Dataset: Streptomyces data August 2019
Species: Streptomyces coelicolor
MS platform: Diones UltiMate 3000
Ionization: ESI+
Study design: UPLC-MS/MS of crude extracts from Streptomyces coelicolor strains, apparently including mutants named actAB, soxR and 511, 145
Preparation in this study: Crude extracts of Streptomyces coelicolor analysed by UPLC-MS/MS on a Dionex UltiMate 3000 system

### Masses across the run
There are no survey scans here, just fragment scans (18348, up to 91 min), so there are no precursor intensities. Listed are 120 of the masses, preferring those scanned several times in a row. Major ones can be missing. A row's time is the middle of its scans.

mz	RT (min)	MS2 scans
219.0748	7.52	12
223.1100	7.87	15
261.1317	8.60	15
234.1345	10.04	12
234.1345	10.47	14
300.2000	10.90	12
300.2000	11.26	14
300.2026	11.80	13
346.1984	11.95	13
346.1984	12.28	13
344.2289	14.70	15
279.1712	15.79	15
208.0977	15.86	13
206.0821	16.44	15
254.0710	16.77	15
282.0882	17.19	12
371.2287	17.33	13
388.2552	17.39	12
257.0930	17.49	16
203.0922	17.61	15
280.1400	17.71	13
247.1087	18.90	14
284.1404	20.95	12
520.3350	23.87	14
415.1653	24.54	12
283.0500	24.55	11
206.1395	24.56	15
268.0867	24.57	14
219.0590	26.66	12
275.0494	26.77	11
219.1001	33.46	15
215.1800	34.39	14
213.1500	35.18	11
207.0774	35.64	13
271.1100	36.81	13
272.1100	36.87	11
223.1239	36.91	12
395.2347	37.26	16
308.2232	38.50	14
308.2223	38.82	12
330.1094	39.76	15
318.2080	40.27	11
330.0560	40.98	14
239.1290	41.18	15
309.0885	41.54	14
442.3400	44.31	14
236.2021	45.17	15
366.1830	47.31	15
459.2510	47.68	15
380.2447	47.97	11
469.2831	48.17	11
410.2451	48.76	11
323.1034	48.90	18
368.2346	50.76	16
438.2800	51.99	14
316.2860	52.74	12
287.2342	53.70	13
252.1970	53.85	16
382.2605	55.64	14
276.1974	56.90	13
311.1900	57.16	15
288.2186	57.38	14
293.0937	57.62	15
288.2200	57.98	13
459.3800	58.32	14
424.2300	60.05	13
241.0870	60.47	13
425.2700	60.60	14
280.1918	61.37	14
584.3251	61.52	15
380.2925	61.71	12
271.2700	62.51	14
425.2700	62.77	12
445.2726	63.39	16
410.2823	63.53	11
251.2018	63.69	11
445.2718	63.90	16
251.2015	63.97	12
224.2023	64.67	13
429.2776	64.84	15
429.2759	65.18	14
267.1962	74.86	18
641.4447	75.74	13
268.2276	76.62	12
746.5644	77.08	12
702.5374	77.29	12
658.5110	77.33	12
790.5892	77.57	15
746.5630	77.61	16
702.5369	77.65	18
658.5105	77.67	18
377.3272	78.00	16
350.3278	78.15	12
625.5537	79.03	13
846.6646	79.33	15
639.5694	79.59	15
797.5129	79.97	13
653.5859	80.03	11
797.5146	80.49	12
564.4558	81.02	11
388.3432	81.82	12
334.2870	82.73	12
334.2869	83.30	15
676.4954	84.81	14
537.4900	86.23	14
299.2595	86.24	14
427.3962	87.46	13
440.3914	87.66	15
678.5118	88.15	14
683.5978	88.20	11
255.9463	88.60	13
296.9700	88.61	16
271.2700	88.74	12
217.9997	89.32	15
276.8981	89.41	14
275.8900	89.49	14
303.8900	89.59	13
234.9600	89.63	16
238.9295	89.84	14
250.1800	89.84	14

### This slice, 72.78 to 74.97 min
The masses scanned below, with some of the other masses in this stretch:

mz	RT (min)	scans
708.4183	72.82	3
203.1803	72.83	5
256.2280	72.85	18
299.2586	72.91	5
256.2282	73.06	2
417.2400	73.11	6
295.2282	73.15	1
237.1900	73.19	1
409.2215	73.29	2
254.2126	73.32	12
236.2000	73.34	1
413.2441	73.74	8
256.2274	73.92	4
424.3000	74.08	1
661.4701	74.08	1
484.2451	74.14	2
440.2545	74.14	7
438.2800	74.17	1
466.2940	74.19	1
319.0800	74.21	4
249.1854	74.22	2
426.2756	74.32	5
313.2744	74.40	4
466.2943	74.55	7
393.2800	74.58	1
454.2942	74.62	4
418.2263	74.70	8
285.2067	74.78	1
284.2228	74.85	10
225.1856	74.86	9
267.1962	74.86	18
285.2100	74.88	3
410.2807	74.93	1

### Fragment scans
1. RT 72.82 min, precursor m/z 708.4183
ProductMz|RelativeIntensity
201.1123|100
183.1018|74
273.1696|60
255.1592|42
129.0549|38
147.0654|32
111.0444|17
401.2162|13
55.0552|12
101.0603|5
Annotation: Likely formula C34H58O14 ([M+NH4]+, ion C34H62NO14+).

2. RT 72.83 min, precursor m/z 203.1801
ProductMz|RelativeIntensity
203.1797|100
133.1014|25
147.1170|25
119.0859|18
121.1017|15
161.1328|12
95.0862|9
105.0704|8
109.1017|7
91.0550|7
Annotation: Ion formula C15H23+; adduct and structure open.
Annotated peaks:
- 91.0550 C7H7+
- 95.0862 C7H11+
- 105.0704 C8H9+ (C7H14 lost)
- 109.1017 C8H13+ (C7H10 lost)
- 119.0859 C9H11+ (C6H12 lost)
- 121.1017 C9H13+ (C6H10 lost)
- 133.1014 C10H13+ (C5H10 lost)
- 147.1170 C11H15+ (C4H8 lost)
- 161.1328 C12H17+ (C3H6 lost)
- 203.1797 precursor

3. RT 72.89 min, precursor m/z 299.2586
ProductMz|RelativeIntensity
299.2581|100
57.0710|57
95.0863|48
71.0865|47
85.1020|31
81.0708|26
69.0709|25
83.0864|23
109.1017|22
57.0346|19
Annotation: Small ions: 109.1017 C8H13+, 95.0863 C7H11+, 85.1020 C6H13+, 83.0864 C6H11+, 81.0708 C6H9+, 71.0865 C5H11+, 69.0709 C5H9+.

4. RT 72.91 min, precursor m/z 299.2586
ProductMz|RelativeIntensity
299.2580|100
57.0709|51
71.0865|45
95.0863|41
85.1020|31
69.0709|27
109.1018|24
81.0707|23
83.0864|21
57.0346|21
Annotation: Small ions: 109.1018 C8H13+, 95.0863 C7H11+, 85.1020 C6H13+, 83.0864 C6H11+, 81.0707 C6H9+, 71.0865 C5H11+, 69.0709 C5H9+.

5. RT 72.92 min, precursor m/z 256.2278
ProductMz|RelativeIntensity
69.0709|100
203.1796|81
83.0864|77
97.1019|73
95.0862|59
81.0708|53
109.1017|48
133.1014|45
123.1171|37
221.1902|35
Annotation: Likely formula C15H26O2 ([M+NH4]+, ion C15H30NO2+).
Annotated peaks:
- 69.0709 C5H9+
- 81.0708 C6H9+
- 83.0864 C6H11+
- 95.0862 C7H11+
- 97.1019 C7H13+
- 109.1017 C8H13+
- 123.1171 C9H15+
- 133.1014 C10H13+

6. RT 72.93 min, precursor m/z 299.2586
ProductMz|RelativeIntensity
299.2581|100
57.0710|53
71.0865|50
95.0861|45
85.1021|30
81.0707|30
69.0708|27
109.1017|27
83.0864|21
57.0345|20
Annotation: Likely the lipid MG 15:0 (C18H36O4, [M+H-H2O]+).
Annotated peaks:
- 57.0345 C3H5O+
- 57.0710 C4H9+
- 69.0708 C5H9+
- 71.0865 C5H11+
- 81.0707 C6H9+
- 83.0864 C6H11+
- 85.1021 C6H13+
- 95.0861 C7H11+
- 109.1017 C8H13+
- 299.2581 precursor

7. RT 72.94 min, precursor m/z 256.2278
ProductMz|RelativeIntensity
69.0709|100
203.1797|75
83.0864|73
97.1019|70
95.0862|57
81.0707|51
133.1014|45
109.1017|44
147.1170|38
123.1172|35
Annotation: Ion formula C15H30NO2+; adduct and structure open.
Annotated peaks:
- 69.0709 C5H9+
- 81.0707 C6H9+
- 83.0864 C6H11+
- 95.0862 C7H11+
- 97.1019 C7H13+
- 109.1017 C8H13+
- 123.1172 C9H15+
- 133.1014 C10H13+
- 203.1797 C15H23+ (2 H2O + NH3 lost)

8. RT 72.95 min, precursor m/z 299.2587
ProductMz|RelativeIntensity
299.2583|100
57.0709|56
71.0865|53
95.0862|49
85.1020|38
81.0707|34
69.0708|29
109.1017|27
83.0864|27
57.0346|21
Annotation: Likely the lipid MG 15:0 (C18H36O4, [M+H-H2O]+).
Annotated peaks:
- 57.0346 C3H5O+
- 57.0709 C4H9+
- 69.0708 C5H9+
- 71.0865 C5H11+
- 81.0707 C6H9+
- 83.0864 C6H11+
- 85.1020 C6H13+
- 95.0862 C7H11+
- 109.1017 C8H13+
- 299.2583 precursor

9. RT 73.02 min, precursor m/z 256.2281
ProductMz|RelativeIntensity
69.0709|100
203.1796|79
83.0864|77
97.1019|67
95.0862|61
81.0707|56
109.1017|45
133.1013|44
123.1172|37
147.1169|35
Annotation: Likely formula C15H26O2 ([M+NH4]+, ion C15H30NO2+).
Annotated peaks:
- 69.0709 C5H9+
- 81.0707 C6H9+
- 83.0864 C6H11+
- 95.0862 C7H11+
- 97.1019 C7H13+
- 109.1017 C8H13+
- 123.1172 C9H15+
- 133.1013 C10H13+

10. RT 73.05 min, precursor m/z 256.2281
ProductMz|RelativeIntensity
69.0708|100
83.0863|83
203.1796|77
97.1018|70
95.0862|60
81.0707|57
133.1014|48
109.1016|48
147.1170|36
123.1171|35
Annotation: Likely formula C15H26O2 ([M+NH4]+, ion C15H30NO2+).
Annotated peaks:
- 69.0708 C5H9+
- 81.0707 C6H9+
- 83.0863 C6H11+
- 95.0862 C7H11+
- 97.1018 C7H13+
- 109.1016 C8H13+
- 123.1171 C9H15+
- 133.1014 C10H13+

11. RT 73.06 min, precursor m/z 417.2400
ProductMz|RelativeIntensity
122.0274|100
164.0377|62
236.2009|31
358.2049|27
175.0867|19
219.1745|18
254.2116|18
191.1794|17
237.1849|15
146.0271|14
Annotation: Unassigned.

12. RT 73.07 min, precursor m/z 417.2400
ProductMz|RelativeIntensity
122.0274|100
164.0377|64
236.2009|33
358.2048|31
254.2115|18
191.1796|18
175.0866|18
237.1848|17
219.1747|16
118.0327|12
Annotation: No confident match or formula.

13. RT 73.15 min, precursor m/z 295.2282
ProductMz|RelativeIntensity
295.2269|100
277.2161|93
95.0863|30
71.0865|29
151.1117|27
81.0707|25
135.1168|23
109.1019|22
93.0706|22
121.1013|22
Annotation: Likely formula C18H30O3 ([M+H]+, ion C18H31O3+).
Annotated peaks:
- 71.0865 C5H11+
- 81.0707 C6H9+
- 93.0706 C7H9+
- 95.0863 C7H11+
- 109.1019 C8H13+
- 121.1013 C9H13+
- 135.1168 C10H15+
- 151.1117 C10H15O+
- 295.2269 precursor

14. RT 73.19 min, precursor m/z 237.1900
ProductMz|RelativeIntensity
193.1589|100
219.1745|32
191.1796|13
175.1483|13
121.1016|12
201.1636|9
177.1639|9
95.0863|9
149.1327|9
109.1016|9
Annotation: No confident match or formula.

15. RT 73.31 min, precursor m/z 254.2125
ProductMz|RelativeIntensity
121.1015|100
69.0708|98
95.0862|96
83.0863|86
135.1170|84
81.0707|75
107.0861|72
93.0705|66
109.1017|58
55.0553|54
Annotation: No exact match. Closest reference: Protolichesterinic acid, C=C1C(=O)OC(CCCCCCCCCCCCC)C1C(=O)O ([M+NH4]+ 342.2639), shifted by -88.0524 (-C4H8O2). (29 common, 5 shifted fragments) So [M+NH4]+ of C15H24O2. The formula is firmer than the structure.
Annotated peaks:
- 55.0553 C4H7+
- 69.0708 C5H9+
- 81.0707 C6H9+
- 83.0863 C6H11+
- 93.0705 C7H9+
- 95.0862 C7H11+
- 107.0861 C8H11+
- 109.1017 C8H13+
- 121.1015 C9H13+
- 135.1170 C10H15+

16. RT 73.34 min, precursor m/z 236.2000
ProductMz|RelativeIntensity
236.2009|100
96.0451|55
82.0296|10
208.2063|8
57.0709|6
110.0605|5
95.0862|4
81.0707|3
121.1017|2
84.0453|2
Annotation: Losses from the precursor: CO to 208.2063. Small ions: 110.0605 C6H8NO+, 96.0451 C5H6NO+, 95.0862 C7H11+, 82.0296 C4H4NO+, 81.0707 C6H9+.

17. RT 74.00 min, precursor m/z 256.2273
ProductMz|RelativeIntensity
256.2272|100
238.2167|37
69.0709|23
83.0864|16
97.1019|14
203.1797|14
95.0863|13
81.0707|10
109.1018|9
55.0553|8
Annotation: Likely formula C15H29NO2 ([M+H]+, ion C15H30NO2+).
Annotated peaks:
- 55.0553 C4H7+
- 69.0709 C5H9+
- 81.0707 C6H9+
- 83.0864 C6H11+
- 95.0863 C7H11+
- 97.1019 C7H13+
- 109.1018 C8H13+
- 203.1797 C15H23+ (2 H2O + NH3 lost)
- 256.2272 precursor

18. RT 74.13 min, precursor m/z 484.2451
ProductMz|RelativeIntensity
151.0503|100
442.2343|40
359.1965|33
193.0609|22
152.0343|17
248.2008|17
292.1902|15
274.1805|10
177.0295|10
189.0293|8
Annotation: Losses from the precursor: C2H2O to 442.2343.

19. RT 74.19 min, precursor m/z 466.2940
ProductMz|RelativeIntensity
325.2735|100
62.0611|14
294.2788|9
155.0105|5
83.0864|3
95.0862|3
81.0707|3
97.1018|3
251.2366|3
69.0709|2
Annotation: lysophosphatidylethanolamine; LPE 17:1; C22H44NO7P; [M+H]+.
Annotated peaks:
- 62.0611 C2H8NO+
- 155.0105 C3H8O5P+

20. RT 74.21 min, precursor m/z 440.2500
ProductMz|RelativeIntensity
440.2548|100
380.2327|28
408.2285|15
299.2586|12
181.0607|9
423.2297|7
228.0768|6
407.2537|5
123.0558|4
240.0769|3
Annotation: Small ions: 123.0558 C6H7N2O+.

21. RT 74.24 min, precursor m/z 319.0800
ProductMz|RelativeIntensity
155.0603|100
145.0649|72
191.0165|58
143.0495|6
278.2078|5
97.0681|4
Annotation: Likely formula C20H14O2S ([M+H]+, ion C20H15O2S+).
Structure candidates for C20H14O2S [M+H]+, most likely first:
- 2-naphthalen-2-ylsulfonylnaphthalene, O=S(=O)(c1ccc2ccccc2c1)c1ccc2ccccc2c1 0.18
- 1-naphthalen-1-ylsulfonylnaphthalene, O=S(=O)(c1cccc2ccccc12)c1cccc2ccccc12 0.15
- 2-naphthalen-1-ylsulfonylnaphthalene, O=S(=O)(c1ccc2ccccc2c1)c1cccc2ccccc12 0.10
- other 0.57
Annotated peaks:
- 143.0495 C10H7O+
- 145.0649 C10H9O+
- 191.0165 C10H7O2S+

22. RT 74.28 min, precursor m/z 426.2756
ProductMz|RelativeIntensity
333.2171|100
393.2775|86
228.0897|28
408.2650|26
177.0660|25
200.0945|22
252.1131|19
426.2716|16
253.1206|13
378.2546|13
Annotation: Losses from the precursor: H2O to 408.2650.

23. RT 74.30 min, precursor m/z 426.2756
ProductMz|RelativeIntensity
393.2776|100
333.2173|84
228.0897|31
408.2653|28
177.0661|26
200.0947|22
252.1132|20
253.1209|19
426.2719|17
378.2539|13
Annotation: Losses from the precursor: H2O to 408.2653.

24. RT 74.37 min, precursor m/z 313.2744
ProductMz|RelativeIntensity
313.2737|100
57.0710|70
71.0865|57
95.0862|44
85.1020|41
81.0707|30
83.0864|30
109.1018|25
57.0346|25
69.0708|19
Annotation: Likely the lipid MG 16:0 (C19H38O4, [M+H-H2O]+).
Annotated peaks:
- 57.0346 C3H5O+
- 57.0710 C4H9+
- 69.0708 C5H9+
- 71.0865 C5H11+
- 81.0707 C6H9+
- 83.0864 C6H11+
- 85.1020 C6H13+
- 95.0862 C7H11+
- 109.1018 C8H13+
- 313.2737 precursor

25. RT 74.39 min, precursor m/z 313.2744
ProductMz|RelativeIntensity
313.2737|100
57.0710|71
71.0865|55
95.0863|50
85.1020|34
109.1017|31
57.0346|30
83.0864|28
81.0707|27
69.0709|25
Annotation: Small ions: 109.1017 C8H13+, 95.0863 C7H11+, 85.1020 C6H13+, 83.0864 C6H11+, 81.0707 C6H9+, 71.0865 C5H11+, 69.0709 C5H9+.

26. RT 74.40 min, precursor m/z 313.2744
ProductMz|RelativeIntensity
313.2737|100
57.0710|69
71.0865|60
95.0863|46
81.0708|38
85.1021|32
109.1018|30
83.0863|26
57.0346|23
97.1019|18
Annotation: Likely the lipid MG 16:0 (C19H38O4, [M+H-H2O]+).
Annotated peaks:
- 57.0346 C3H5O+
- 57.0710 C4H9+
- 71.0865 C5H11+
- 81.0708 C6H9+
- 83.0863 C6H11+
- 85.1021 C6H13+
- 95.0863 C7H11+
- 97.1019 C7H13+
- 109.1018 C8H13+
- 313.2737 precursor

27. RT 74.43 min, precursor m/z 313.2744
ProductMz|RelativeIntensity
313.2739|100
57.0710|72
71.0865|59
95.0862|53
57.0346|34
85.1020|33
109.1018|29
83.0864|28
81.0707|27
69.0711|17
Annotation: Likely the lipid MG 16:0 (C19H38O4, [M+H-H2O]+).
Annotated peaks:
- 57.0346 C3H5O+
- 57.0710 C4H9+
- 69.0711 C5H9+
- 71.0865 C5H11+
- 81.0707 C6H9+
- 83.0864 C6H11+
- 85.1020 C6H13+
- 95.0862 C7H11+
- 109.1018 C8H13+
- 313.2739 precursor

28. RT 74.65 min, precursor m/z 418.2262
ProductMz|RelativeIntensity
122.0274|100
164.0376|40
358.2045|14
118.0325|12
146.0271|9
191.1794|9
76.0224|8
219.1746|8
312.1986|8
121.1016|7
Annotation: Ion formula probably C20H36NO6S+.
Annotated peaks:
- 76.0224 C2H6NS+
- 118.0325 C4H8NOS+
- 121.1016 C9H13+
- 122.0274 C3H8NO2S+
- 146.0271 C5H8NO2S+
- 164.0376 C5H10NO3S+
- 312.1986 C20H26NO2+

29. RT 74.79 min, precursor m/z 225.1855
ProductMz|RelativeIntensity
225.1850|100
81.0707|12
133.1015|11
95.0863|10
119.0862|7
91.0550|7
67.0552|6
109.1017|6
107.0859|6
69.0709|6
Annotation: Ion formula C14H25O2+; adduct and structure open.
Annotated peaks:
- 67.0552 C5H7+
- 69.0709 C5H9+
- 81.0707 C6H9+
- 91.0550 C7H7+
- 95.0863 C7H11+
- 107.0859 C8H11+
- 109.1017 C8H13+
- 119.0862 C9H11+
- 225.1850 precursor

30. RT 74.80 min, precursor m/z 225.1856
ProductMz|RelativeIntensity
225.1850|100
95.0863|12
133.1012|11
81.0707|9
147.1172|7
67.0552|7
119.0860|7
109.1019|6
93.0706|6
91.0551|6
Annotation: Ion formula C14H25O2+; adduct and structure open.
Annotated peaks:
- 67.0552 C5H7+
- 81.0707 C6H9+
- 91.0551 C7H7+
- 93.0706 C7H9+
- 95.0863 C7H11+
- 109.1019 C8H13+
- 119.0860 C9H11+
- 147.1172 C11H15+
- 225.1850 precursor

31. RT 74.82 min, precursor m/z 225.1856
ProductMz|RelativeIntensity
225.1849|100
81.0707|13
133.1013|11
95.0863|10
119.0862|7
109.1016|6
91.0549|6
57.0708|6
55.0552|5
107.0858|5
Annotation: Ion formula C14H25O2+; adduct and structure open.
Annotated peaks:
- 55.0552 C4H7+
- 57.0708 C4H9+
- 81.0707 C6H9+
- 91.0549 C7H7+
- 95.0863 C7H11+
- 107.0858 C8H11+
- 109.1016 C8H13+
- 119.0862 C9H11+
- 225.1849 precursor

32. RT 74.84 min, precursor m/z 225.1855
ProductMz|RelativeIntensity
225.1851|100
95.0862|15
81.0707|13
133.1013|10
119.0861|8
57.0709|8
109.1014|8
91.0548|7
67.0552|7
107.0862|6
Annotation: Ion formula C14H25O2+; adduct and structure open.
Annotated peaks:
- 57.0709 C4H9+
- 67.0552 C5H7+
- 81.0707 C6H9+
- 91.0548 C7H7+
- 95.0862 C7H11+
- 107.0862 C8H11+
- 109.1014 C8H13+
- 119.0861 C9H11+
- 225.1851 precursor

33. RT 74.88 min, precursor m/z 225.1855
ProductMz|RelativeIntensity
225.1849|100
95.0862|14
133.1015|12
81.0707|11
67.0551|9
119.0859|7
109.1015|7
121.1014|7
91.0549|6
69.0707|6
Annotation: Ion formula C14H25O2+; adduct and structure open.
Annotated peaks:
- 67.0551 C5H7+
- 69.0707 C5H9+
- 81.0707 C6H9+
- 91.0549 C7H7+
- 95.0862 C7H11+
- 109.1015 C8H13+
- 119.0859 C9H11+
- 121.1014 C9H13+
- 225.1849 precursor

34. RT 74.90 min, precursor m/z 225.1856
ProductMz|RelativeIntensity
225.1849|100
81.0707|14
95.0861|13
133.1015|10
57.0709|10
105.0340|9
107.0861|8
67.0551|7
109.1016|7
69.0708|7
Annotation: Ion formula C14H25O2+; adduct and structure open.
Annotated peaks:
- 57.0709 C4H9+
- 67.0551 C5H7+
- 69.0708 C5H9+
- 81.0707 C6H9+
- 95.0861 C7H11+
- 107.0861 C8H11+
- 109.1016 C8H13+
- 225.1849 precursor

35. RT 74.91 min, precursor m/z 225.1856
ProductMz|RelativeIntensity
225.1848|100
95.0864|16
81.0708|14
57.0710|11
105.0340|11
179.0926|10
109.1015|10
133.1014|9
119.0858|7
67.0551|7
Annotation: Ion formula C14H25O2+; adduct and structure open.
Annotated peaks:
- 57.0710 C4H9+
- 67.0551 C5H7+
- 81.0708 C6H9+
- 95.0864 C7H11+
- 109.1015 C8H13+
- 119.0858 C9H11+
- 225.1848 precursor

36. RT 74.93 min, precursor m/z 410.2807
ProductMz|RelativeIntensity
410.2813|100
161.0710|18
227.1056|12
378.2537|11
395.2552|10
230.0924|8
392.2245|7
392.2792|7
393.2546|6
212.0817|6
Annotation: Losses from the precursor: NH3 to 393.2546.

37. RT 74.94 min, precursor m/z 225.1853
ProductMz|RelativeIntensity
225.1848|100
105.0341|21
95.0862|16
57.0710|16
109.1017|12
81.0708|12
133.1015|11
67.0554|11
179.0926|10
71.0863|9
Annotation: Ion formula C14H25O2+; adduct and structure open.
Annotated peaks:
- 57.0710 C4H9+
- 67.0554 C5H7+
- 71.0863 C5H11+
- 81.0708 C6H9+
- 95.0862 C7H11+
- 109.1017 C8H13+
- 225.1848 precursor

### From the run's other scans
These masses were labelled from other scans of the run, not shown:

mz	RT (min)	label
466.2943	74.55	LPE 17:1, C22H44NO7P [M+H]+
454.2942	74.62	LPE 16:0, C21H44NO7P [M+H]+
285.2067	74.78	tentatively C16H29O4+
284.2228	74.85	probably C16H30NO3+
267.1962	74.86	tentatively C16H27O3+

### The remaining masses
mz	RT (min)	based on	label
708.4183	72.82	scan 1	probably C34H58O14 [M+NH4]+
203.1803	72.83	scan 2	C15H23+
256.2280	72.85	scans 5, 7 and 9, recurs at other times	probably C15H26O2 [M+NH4]+ (perhaps background, or a peak's tail)
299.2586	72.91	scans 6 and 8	likely MG 15:0, C18H36O4 [M+H-H2O]+
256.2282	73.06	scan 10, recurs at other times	probably C15H26O2 [M+NH4]+ (perhaps background, or a peak's tail)
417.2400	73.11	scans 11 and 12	no label
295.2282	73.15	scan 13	probably C18H30O3 [M+H]+
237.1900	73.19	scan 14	no label
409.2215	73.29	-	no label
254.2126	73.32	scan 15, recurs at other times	probably C15H24O2 [M+NH4]+ (perhaps background, or a peak's tail)
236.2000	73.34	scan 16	no label
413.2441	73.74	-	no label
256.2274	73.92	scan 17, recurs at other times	probably C15H29NO2 [M+H]+ (perhaps background, or a peak's tail)
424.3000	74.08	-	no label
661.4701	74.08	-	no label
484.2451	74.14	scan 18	no label
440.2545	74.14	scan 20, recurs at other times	no label (perhaps background, or a peak's tail)
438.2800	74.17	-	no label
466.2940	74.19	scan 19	LPE 17:1, C22H44NO7P [M+H]+
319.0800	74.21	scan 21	probably C20H14O2S [M+H]+
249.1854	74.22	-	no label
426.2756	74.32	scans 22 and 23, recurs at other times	no label (perhaps background, or a peak's tail)
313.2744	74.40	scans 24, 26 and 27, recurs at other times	likely MG 16:0, C19H38O4 [M+H-H2O]+ (perhaps background, or a peak's tail)
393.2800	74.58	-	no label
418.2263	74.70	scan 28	tentatively C20H36NO6S+
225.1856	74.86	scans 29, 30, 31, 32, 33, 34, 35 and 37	C14H25O2+
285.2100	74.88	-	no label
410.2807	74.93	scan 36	no label